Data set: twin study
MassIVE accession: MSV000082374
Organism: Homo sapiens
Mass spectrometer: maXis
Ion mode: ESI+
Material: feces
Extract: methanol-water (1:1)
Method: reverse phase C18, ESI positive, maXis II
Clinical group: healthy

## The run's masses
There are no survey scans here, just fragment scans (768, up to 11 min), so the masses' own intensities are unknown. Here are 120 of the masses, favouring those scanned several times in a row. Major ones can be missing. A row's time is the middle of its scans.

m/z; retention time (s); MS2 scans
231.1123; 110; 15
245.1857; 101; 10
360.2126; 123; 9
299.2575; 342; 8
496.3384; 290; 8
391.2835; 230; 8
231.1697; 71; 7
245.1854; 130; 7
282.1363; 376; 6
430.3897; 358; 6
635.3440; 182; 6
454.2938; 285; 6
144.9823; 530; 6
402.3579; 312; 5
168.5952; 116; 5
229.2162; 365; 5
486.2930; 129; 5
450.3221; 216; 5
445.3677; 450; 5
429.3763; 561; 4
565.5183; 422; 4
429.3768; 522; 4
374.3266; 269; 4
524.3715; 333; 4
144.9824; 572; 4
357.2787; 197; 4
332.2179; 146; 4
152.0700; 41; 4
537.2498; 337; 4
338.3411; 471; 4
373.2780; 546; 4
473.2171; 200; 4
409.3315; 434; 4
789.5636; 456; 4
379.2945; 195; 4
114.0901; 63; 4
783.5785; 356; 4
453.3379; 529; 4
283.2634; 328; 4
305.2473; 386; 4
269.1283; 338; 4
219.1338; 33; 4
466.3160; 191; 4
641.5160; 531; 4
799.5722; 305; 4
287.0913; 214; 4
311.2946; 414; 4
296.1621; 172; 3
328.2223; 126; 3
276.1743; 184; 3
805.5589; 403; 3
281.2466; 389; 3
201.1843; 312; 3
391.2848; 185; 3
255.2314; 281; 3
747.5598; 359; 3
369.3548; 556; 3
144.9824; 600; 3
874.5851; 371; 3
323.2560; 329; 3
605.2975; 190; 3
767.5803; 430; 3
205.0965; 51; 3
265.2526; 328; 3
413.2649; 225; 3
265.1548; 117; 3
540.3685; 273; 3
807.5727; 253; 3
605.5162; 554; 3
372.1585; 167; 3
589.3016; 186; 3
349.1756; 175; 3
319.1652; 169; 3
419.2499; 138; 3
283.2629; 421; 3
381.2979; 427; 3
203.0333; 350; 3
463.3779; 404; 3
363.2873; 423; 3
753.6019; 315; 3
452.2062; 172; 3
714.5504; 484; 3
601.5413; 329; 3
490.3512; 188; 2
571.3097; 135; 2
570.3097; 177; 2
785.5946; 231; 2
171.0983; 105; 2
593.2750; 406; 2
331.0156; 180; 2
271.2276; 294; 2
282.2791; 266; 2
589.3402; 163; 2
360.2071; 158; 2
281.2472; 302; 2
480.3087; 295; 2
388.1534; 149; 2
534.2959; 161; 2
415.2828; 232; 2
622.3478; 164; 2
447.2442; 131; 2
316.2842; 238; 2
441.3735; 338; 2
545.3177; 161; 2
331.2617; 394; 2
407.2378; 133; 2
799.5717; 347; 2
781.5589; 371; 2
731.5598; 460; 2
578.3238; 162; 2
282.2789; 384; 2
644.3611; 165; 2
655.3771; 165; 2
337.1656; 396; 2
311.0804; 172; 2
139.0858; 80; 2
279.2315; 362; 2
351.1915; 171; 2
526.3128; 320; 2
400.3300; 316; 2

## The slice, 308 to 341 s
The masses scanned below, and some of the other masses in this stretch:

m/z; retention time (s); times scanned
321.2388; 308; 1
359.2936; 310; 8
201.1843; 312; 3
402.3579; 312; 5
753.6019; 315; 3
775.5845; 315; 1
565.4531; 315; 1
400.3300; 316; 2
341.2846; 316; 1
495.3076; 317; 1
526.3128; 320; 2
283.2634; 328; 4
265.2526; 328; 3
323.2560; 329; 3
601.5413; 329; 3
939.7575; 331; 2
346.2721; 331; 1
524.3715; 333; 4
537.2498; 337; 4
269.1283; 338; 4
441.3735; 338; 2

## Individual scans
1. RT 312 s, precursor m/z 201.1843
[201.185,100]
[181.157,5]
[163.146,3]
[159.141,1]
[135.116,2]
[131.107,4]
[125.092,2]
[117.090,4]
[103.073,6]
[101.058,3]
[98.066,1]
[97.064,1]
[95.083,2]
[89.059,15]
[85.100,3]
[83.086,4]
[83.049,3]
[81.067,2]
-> Likely the lipid FA 12:0 (C12H24O2, [M+H]+).
Peak assignments:
  83.049 C5H7O+
  83.086 C6H11+
  85.100 C6H13+
  97.064 C6H9O+
  101.058 C5H9O2+
  117.090 C6H13O2+ (loss of C6H12)
  131.107 C7H15O2+ (loss of C5H10)
  135.116 C10H15+
  201.185 C12H25O2+ (precursor)

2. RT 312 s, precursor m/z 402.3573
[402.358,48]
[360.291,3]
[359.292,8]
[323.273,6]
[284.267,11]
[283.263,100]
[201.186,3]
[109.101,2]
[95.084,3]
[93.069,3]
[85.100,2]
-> Tentatively 2-hexadecanoyloxyethyl-bis(2-hydroxyethyl)-methylazanium, CCCCCCCCCCCCCCCC(=O)OCC[N+](C)(CCO)CCO or a related isomer (C23H48NO4, [M]+).
Peak assignments:
  283.263 C18H35O2+
  402.358 C23H48NO4+ (precursor)

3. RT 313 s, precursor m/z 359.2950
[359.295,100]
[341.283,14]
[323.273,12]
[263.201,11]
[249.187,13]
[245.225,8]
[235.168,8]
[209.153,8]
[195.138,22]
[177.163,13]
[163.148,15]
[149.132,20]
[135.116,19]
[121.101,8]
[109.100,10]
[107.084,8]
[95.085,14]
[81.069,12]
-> Composition C24H39O2+; not identified further. Class: Steroids and steroid derivatives.
Peak assignments:
  81.069 C6H9+
  95.085 C7H11+
  107.084 C8H11+
  109.100 C8H13+
  121.101 C9H13+
  135.116 C10H15+
  149.132 C11H17+
  163.148 C12H19+
  177.163 C13H21+
  195.138 C12H19O2+
  209.153 C13H21O2+
  235.168 C15H23O2+
  245.225 C18H29+
  263.201 C17H27O2+ (loss of C7H12)
  323.273 C24H35+ (loss of 2 H2O)
  341.283 C24H37O+ (loss of H2O)
  359.295 C24H39O2+ (precursor)

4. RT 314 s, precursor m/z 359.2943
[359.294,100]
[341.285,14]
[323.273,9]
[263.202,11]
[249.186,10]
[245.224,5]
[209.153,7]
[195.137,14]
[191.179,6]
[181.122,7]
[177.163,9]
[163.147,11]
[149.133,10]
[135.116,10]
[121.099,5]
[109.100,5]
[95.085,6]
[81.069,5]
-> Composition C24H39O2+; not identified further. Class: Steroids and steroid derivatives.
Peak assignments:
  81.069 C6H9+
  95.085 C7H11+
  109.100 C8H13+
  121.099 C9H13+
  135.116 C10H15+
  149.133 C11H17+
  163.147 C12H19+
  177.163 C13H21+
  181.122 C11H17O2+
  191.179 C14H23+
  195.137 C12H19O2+
  209.153 C13H21O2+
  245.224 C18H29+
  323.273 C24H35+ (loss of 2 H2O)
  341.285 C24H37O+ (loss of H2O)
  359.294 C24H39O2+ (precursor)

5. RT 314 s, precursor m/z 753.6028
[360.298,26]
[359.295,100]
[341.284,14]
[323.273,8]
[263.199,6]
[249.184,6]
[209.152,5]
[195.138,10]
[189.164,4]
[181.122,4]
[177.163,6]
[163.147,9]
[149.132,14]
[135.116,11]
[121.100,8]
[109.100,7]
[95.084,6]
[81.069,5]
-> Composition C48H81O6+; not identified further. Class: Steroids and steroid derivatives.
Peak assignments:
  81.069 C6H9+
  95.084 C7H11+
  109.100 C8H13+
  121.100 C9H13+
  135.116 C10H15+
  149.132 C11H17+
  163.147 C12H19+
  177.163 C13H21+
  189.164 C14H21+
  195.138 C12H19O2+
  209.152 C13H21O2+
  249.184 C16H25O2+
  263.199 C17H27O2+
  323.273 C24H35+
  341.284 C24H37O+
  359.295 C24H39O2+

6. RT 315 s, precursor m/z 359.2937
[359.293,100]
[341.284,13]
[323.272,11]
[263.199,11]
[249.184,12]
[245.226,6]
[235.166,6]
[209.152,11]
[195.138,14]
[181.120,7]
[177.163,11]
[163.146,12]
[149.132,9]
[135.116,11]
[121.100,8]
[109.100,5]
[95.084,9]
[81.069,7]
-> Composition C24H39O2+; not identified further. Class: Steroids and steroid derivatives.
Peak assignments:
  81.069 C6H9+
  95.084 C7H11+
  109.100 C8H13+
  121.100 C9H13+
  135.116 C10H15+
  149.132 C11H17+
  163.146 C12H19+
  177.163 C13H21+
  181.120 C11H17O2+
  195.138 C12H19O2+
  209.152 C13H21O2+
  235.166 C15H23O2+
  245.226 C18H29+
  249.184 C16H25O2+
  263.199 C17H27O2+ (loss of C7H12)
  323.272 C24H35+ (loss of 2 H2O)
  341.284 C24H37O+ (loss of H2O)
  359.293 C24H39O2+ (precursor)

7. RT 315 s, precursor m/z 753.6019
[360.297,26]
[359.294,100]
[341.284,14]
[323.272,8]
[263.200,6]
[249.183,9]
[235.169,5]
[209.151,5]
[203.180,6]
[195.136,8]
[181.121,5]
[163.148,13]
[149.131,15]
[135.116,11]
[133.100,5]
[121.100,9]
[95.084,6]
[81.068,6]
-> Composition C48H81O6+; not identified further. Class: Steroids and steroid derivatives.
Peak assignments:
  81.068 C6H9+
  95.084 C7H11+
  121.100 C9H13+
  133.100 C10H13+
  135.116 C10H15+
  149.131 C11H17+
  163.148 C12H19+
  181.121 C11H17O2+
  195.136 C12H19O2+
  203.180 C15H23+
  209.151 C13H21O2+
  235.169 C15H23O2+
  249.183 C16H25O2+
  263.200 C17H27O2+
  323.272 C24H35+
  341.284 C24H37O+
  359.294 C24H39O2+

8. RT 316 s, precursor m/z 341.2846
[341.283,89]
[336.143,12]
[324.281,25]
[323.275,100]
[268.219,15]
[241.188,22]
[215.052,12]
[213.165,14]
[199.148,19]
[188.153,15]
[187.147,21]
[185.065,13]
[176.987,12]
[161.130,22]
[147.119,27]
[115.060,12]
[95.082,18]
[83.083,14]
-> Composition C24H37O+; not identified further. This scan alone may not settle the call.

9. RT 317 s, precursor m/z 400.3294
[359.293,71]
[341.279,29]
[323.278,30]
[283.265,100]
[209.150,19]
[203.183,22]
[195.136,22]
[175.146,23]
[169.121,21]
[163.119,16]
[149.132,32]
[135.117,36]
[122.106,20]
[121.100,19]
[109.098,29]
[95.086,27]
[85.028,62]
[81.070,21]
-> Best ion formula, uncertain: C27H43O2+. The selected precursor is its M+1 isotope peak.

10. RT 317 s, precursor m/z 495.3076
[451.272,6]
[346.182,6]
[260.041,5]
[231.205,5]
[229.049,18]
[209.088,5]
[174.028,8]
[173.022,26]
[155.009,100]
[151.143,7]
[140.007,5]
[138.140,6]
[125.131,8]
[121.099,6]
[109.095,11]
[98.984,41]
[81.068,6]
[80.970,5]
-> Best ion formula, uncertain: C24H48O8P+.
Peak assignments:
  81.068 C6H9+
  98.984 H4O4P+
  121.099 C9H13+
  125.131 C9H17+
  155.009 C3H8O5P+

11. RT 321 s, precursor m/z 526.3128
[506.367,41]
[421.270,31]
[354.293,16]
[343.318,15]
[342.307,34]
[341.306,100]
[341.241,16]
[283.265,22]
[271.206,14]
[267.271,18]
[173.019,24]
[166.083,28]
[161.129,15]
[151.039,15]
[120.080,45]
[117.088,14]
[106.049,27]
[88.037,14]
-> Tentatively the lipid LPS 18:0 (C24H48NO9P, [M+H]+).
Peak assignments:
  106.049 C3H8NO3+
  120.080 C8H10N+
  151.039 C8H7O3+
  173.019 C3H10O6P+
  271.206 C19H27O+
  341.241 C16H38O5P+
  341.306 C21H41O3+
  343.318 C21H43O3+
  421.270 C21H42O6P+

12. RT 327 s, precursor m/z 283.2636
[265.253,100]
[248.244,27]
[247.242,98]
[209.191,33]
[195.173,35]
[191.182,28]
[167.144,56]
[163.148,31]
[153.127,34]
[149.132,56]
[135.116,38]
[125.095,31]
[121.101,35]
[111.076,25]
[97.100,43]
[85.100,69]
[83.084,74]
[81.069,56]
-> Composition C18H35O2+; not identified further.
Peak assignments:
  81.069 C6H9+
  83.084 C6H11+
  85.100 C6H13+
  97.100 C7H13+
  121.101 C9H13+
  125.095 C8H13O+
  135.116 C10H15+
  149.132 C11H17+
  153.127 C10H17O+
  195.173 C13H23O+ (loss of C5H12O)
  247.242 C18H31+ (loss of 2 H2O)
  265.253 C18H33O+ (loss of H2O)

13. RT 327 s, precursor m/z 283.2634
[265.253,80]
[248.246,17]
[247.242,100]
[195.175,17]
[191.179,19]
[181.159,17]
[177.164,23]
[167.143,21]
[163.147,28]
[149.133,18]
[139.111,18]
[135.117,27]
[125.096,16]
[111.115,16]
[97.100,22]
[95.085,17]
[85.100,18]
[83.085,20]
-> Composition C18H35O2+; not identified further.
Peak assignments:
  83.085 C6H11+
  85.100 C6H13+
  95.085 C7H11+
  97.100 C7H13+
  111.115 C8H15+
  125.096 C8H13O+
  135.117 C10H15+
  139.111 C9H15O+
  149.133 C11H17+
  167.143 C11H19O+
  195.175 C13H23O+ (loss of C5H12O)
  247.242 C18H31+ (loss of 2 H2O)
  265.253 C18H33O+ (loss of H2O)

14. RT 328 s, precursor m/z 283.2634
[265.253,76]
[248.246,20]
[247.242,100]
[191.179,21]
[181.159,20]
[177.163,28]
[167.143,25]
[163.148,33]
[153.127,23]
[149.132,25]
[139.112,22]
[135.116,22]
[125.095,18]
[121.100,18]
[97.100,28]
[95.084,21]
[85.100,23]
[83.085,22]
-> Composition C18H35O2+; not identified further.
Peak assignments:
  83.085 C6H11+
  85.100 C6H13+
  95.084 C7H11+
  97.100 C7H13+
  121.100 C9H13+
  125.095 C8H13O+
  135.116 C10H15+
  139.112 C9H15O+
  149.132 C11H17+
  153.127 C10H17O+
  167.143 C11H19O+
  181.159 C12H21O+
  247.242 C18H31+ (loss of 2 H2O)
  265.253 C18H33O+ (loss of H2O)

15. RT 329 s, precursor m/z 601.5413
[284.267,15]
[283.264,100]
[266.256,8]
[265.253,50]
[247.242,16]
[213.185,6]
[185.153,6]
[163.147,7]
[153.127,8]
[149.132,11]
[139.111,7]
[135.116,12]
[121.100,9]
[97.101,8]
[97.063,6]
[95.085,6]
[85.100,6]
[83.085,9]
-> Best ion formula, uncertain: C36H73O6+. This scan alone may not settle the call.
Peak assignments:
  83.085 C6H11+
  85.100 C6H13+
  95.085 C7H11+
  97.063 C6H9O+
  97.101 C7H13+
  121.100 C9H13+
  135.116 C10H15+
  139.111 C9H15O+
  149.132 C11H17+
  153.127 C10H17O+
  163.147 C12H19+
  185.153 C11H21O2+
  213.185 C13H25O2+
  247.242 C18H31+
  265.253 C18H33O+
  283.264 C18H35O2+

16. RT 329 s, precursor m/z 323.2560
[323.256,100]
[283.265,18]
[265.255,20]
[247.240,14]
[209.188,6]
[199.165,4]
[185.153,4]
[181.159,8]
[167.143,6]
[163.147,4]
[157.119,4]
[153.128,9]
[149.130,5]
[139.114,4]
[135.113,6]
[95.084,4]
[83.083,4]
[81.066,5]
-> Best ion formula, uncertain: C18H36NaO3+.

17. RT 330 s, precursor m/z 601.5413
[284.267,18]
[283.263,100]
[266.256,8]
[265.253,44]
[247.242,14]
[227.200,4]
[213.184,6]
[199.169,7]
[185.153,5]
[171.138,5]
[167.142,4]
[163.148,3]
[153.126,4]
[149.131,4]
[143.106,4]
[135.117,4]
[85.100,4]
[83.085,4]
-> Best ion formula, uncertain: C36H73O6+. This scan alone may not settle the call.
Peak assignments:
  85.100 C6H13+
  171.138 C10H19O2+
  185.153 C11H21O2+
  199.169 C12H23O2+
  213.184 C13H25O2+
  227.200 C14H27O2+
  247.242 C18H31+
  265.253 C18H33O+
  283.263 C18H35O2+

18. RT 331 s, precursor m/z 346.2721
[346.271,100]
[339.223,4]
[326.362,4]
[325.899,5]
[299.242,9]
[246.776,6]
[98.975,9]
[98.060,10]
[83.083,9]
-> Composition C20H37NNaO2+; not identified further. This ion alone may not settle the call.

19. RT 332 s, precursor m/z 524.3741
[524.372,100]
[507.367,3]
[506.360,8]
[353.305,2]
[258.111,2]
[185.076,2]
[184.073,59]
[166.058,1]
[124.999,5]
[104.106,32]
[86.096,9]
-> LPC 18:0, C26H54NO7P, [M+H]+ (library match). The spectrum gives chain length, not branching or attachment site. Belongs to lysophosphatidylcholine.
Peak assignments:
  86.096 C5H12N+
  104.106 C5H14NO+
  124.999 C2H6O4P+
  184.073 C5H15NO4P+
  506.360 C26H53NO6P+ (loss of H2O)
  524.372 C26H55NO7P+ (precursor)

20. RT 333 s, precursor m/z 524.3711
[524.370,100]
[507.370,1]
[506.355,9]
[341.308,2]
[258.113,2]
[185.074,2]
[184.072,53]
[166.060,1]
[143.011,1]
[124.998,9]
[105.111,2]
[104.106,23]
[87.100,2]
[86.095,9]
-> Level 3: LPC 18:0 | C26H54NO7P | [M+H]+.
Peak assignments:
  86.095 C5H12N+
  104.106 C5H14NO+
  184.072 C5H15NO4P+
  506.355 C26H53NO6P+ (loss of H2O)
  524.370 C26H55NO7P+ (precursor)

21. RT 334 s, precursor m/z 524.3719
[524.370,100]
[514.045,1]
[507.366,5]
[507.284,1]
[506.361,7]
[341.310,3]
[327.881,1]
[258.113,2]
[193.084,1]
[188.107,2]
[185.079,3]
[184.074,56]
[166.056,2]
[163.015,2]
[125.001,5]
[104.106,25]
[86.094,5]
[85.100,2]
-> Fragments are those of a lysophosphatidylcholine. Mass fits LPC 18:0, C26H54NO7P, as [M+H]+.
Peak assignments:
  104.106 C5H14NO+
  506.361 C26H53NO6P+ (loss of H2O)
  524.370 C26H55NO7P+ (precursor)

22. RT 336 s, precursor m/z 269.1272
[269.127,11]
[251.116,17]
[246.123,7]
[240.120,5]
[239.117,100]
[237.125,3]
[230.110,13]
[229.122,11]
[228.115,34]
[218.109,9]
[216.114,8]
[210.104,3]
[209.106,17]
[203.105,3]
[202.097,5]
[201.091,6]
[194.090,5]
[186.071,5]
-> Likely formula C16H16N2O2 ([M+H]+, ion C16H17N2O2+). This scan alone may not settle the call.
Peak assignments:
  201.091 C13H13O2+ (loss of C3H4N2)
  209.106 C14H13N2+ (loss of C2H4O2)
  229.122 C15H17O2+ (loss of CN2)
  239.117 C15H15N2O+ (loss of CH2O)
  251.116 C16H15N2O+ (loss of H2O)
  269.127 C16H17N2O2+ (precursor)

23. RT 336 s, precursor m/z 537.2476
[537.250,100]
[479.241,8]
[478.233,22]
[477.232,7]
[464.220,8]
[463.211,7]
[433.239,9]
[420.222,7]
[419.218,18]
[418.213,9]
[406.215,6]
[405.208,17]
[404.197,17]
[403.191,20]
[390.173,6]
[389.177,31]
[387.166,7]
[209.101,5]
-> Best ion formula, uncertain: C32H33N4O4+. This scan alone may not settle the call.
Peak assignments:
  209.101 C9H13N4O2+
  387.166 C24H23N2O3+
  389.177 C26H21N4+
  405.208 C27H25N4+
  406.215 C29H28NO+
  433.239 C29H29N4+
  463.211 C29H27N4O2+ (loss of C3H6O2)
  464.220 C31H30NO3+ (loss of CH3N3O)
  479.241 C30H31N4O2+ (loss of C2H2O2)
  537.250 C32H33N4O4+ (precursor)
Possible structures for C32H32N4O4 [M+H]+ (probability):
  CCC1=C(C)C2=CC3=NC(=CC4=NC(=CC5=NC(=CC1=N2)C(C)=C5)C(C)=C4CCC(=O)O)C(CCC(=O)O)=C3C 11%
  CCC1=C(C)C2=CC3=NC(=CC4=NC(=CC5=NC(=CC1=N2)C(C)=C5CC)C(C)=C4C(=O)O)C(CCC(=O)O)=C3C 3%
  CCC1=C(C)C2=CC3=NC(=CC4=NC(=CC5=NC(=CC1=N2)C(C)=C5C(=O)O)C(C)=C4CC)C(CCC(=O)O)=C3C 3%
  other 83%

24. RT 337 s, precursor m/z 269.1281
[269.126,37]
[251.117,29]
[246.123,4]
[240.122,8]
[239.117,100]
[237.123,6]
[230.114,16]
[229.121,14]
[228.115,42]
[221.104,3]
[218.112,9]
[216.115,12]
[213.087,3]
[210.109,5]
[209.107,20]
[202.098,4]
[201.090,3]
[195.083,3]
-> Likely formula C16H16N2O2 ([M+H]+, ion C16H17N2O2+). This scan alone may not settle the call.
Peak assignments:
  209.107 C14H13N2+ (loss of C2H4O2)
  229.121 C15H17O2+ (loss of CN2)
  239.117 C15H15N2O+ (loss of CH2O)
  251.117 C16H15N2O+ (loss of H2O)
  269.126 C16H17N2O2+ (precursor)

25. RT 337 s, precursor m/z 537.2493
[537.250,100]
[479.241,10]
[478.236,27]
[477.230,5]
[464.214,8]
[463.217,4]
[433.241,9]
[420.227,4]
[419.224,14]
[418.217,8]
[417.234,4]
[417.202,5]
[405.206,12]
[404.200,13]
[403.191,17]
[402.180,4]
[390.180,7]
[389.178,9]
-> Best ion formula, uncertain: C32H33N4O4+. This scan alone may not settle the call.
Peak assignments:
  404.200 C29H26NO+
  405.206 C27H25N4+
  417.234 C30H29N2+
  418.217 C30H28NO+
  419.224 C28H27N4+
  537.250 C32H33N4O4+ (precursor)
Possible structures for C32H32N4O4 [M+H]+ (probability):
  CCC1=C(C)C2=CC3=NC(=CC4=NC(=CC5=NC(=CC1=N2)C(C)=C5)C(C)=C4CCC(=O)O)C(CCC(=O)O)=C3C 11%
  CCC1=C(C)C2=CC3=NC(=CC4=NC(=CC5=NC(=CC1=N2)C(C)=C5CC)C(C)=C4C(=O)O)C(CCC(=O)O)=C3C 3%
  CCC1=C(C)C2=CC3=NC(=CC4=NC(=CC5=NC(=CC1=N2)C(C)=C5C(=O)O)C(C)=C4CC)C(CCC(=O)O)=C3C 3%
  other 83%

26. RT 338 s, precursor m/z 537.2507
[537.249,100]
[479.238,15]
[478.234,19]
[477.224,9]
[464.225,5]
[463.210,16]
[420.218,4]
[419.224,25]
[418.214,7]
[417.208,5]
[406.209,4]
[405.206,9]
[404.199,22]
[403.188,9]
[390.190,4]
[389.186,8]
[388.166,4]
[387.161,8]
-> Best ion formula, uncertain: C32H33N4O4+. This scan alone may not settle the call.
Peak assignments:
  387.161 C26H19N4+
  404.199 C29H26NO+
  405.206 C27H25N4+
  417.208 C28H25N4+
  419.224 C28H27N4+
  463.210 C29H27N4O2+ (loss of C3H6O2)
  477.224 C30H29N4O2+ (loss of C2H4O2)
  479.238 C30H31N4O2+ (loss of C2H2O2)
  537.249 C32H33N4O4+ (precursor)
Possible structures for C32H32N4O4 [M+H]+ (probability):
  CCC1=C(C)C2=CC3=NC(=CC4=NC(=CC5=NC(=CC1=N2)C(C)=C5)C(C)=C4CCC(=O)O)C(CCC(=O)O)=C3C 11%
  CCC1=C(C)C2=CC3=NC(=CC4=NC(=CC5=NC(=CC1=N2)C(C)=C5CC)C(C)=C4C(=O)O)C(CCC(=O)O)=C3C 3%
  CCC1=C(C)C2=CC3=NC(=CC4=NC(=CC5=NC(=CC1=N2)C(C)=C5C(=O)O)C(C)=C4CC)C(CCC(=O)O)=C3C 3%
  other 83%

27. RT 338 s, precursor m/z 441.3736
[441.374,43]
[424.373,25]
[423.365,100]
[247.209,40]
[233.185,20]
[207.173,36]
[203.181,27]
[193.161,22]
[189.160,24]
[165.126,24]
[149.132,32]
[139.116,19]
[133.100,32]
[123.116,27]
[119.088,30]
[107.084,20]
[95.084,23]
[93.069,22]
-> Composition C30H49O2+; not identified further.

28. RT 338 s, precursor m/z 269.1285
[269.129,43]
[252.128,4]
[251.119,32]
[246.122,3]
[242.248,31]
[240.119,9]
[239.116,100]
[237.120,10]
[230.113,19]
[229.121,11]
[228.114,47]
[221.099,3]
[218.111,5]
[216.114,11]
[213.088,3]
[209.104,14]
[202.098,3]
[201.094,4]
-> Likely formula C16H16N2O2 ([M+H]+, ion C16H17N2O2+). This scan alone may not settle the call.
Peak assignments:
  229.121 C15H17O2+ (loss of CN2)
  239.116 C15H15N2O+ (loss of CH2O)
  269.129 C16H17N2O2+ (precursor)

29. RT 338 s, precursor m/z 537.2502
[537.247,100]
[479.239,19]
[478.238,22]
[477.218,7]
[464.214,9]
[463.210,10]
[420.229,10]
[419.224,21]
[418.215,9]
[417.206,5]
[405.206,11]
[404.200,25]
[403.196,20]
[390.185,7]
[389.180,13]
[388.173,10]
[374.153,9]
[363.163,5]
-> Likely formula C32H32N4O4 ([M+H]+, ion C32H33N4O4+).
Peak assignments:
  374.153 C27H20NO+
  390.185 C28H24NO+
  403.196 C25H27N2O3+
  404.200 C29H26NO+
  418.215 C30H28NO+
  419.224 C28H27N4+
  463.210 C29H27N4O2+ (loss of C3H6O2)
  477.218 C31H29N2O3+ (loss of CH4N2O)
  479.239 C30H31N4O2+ (loss of C2H2O2)
  537.247 C32H33N4O4+ (precursor)
Possible structures for C32H32N4O4 [M+H]+ (probability):
  CCC1=C(C)C2=CC3=NC(=CC4=NC(=CC5=NC(=CC1=N2)C(C)=C5)C(C)=C4CCC(=O)O)C(CCC(=O)O)=C3C 17%
  CCC1=C(C)C2=CC3=NC(=CC4=NC(=CC5=NC(=CC1=N2)C(C)=C5CC)C(C)=C4C(=O)O)C(CCC(=O)O)=C3C 5%
  CCC1=C(C)C2=CC3=NC(=CC4=NC(=CC5=NC(=CC1=N2)C(C)=C5C(=O)O)C(C)=C4CC)C(CCC(=O)O)=C3C 4%
  other 74%

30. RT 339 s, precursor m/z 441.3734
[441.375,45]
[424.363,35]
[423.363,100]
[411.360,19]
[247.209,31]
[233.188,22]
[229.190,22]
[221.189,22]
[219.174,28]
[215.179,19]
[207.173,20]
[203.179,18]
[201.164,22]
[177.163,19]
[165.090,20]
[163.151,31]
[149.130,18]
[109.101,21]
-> Tentatively Soyaspongenol C, CC1(C)C=CC2(C)CCC3(C)C(=CCC4C5(C)CCC(O)C(C)(CO)C5CCC43C)C2C1 or a related isomer (C30H48O2, [M+H]+). Class: Prenol lipids.
Peak assignments:
  109.101 C8H13+
  165.090 C10H13O2+
  177.163 C13H21+
  201.164 C15H21+
  203.179 C15H23+
  207.173 C14H23O+
  215.179 C16H23+
  219.174 C15H23O+
  221.189 C15H25O+
  233.188 C16H25O+
  411.360 C29H47O+ (loss of CH2O)
  423.363 C30H47O+ (loss of H2O)
Possible structures for C30H48O2 [M+H]+ (probability):
  Soyaspongenol C, CC1(C)C=CC2(C)CCC3(C)C(=CCC4C5(C)CCC(O)C(C)(CO)C5CCC43C)C2C1 26%
  CC1(C)CCC23CCC4(C)C(CCC5C6(C)CC(=O)CC(C)(C)C6CCC54C)C2C1OC3 11%
  allobetulone, CC1(C)CCC23CCC4(C)C(CCC5C6(C)CCC(=O)C(C)(C)C6CCC54C)C2C1OC3 8%
  other 55%

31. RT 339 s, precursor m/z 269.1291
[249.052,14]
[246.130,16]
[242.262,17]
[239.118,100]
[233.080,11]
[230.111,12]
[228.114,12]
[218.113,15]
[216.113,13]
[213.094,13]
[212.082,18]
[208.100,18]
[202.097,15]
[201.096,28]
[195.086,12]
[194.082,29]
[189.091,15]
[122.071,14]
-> Likely formula C16H16N2O2 ([M+H]+, ion C16H17N2O2+). This scan alone may not settle the call.
Peak assignments:
  189.091 C12H13O2+ (loss of C4H4N2)
  239.118 C15H15N2O+ (loss of CH2O)

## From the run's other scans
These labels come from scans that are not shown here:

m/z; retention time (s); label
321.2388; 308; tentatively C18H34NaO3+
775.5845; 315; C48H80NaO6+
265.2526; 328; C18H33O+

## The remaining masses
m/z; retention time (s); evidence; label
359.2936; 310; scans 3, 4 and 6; C24H39O2+
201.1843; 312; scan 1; likely FA 12:0, C12H24O2 [M+H]+
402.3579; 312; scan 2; tentatively 2-hexadecanoyloxyethyl-bis(2-hydroxyethyl)-methylazanium or an isomer, C23H48NO4 [M]+, usually a lab contaminant
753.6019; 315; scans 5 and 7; C48H81O6+
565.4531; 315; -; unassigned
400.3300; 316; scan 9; perhaps an isotope peak of C27H43O2+
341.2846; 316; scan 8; probably C24H37O+
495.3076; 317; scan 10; tentatively C24H48O8P+
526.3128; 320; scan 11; tentatively LPS 18:0, C24H48NO9P [M+H]+
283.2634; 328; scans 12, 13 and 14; C18H35O2+
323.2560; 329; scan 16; tentatively C18H36NaO3+
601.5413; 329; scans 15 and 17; tentatively C36H73O6+
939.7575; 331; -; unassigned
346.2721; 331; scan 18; probably C20H37NNaO2+
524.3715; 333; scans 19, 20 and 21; putatively LPC 18:0, C26H54NO7P [M+H]+
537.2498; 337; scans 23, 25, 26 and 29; probably C32H32N4O4 [M+H]+
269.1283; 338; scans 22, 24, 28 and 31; probably C16H16N2O2 [M+H]+
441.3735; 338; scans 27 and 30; tentatively Soyaspongenol C or an isomer, C30H48O2 [M+H]+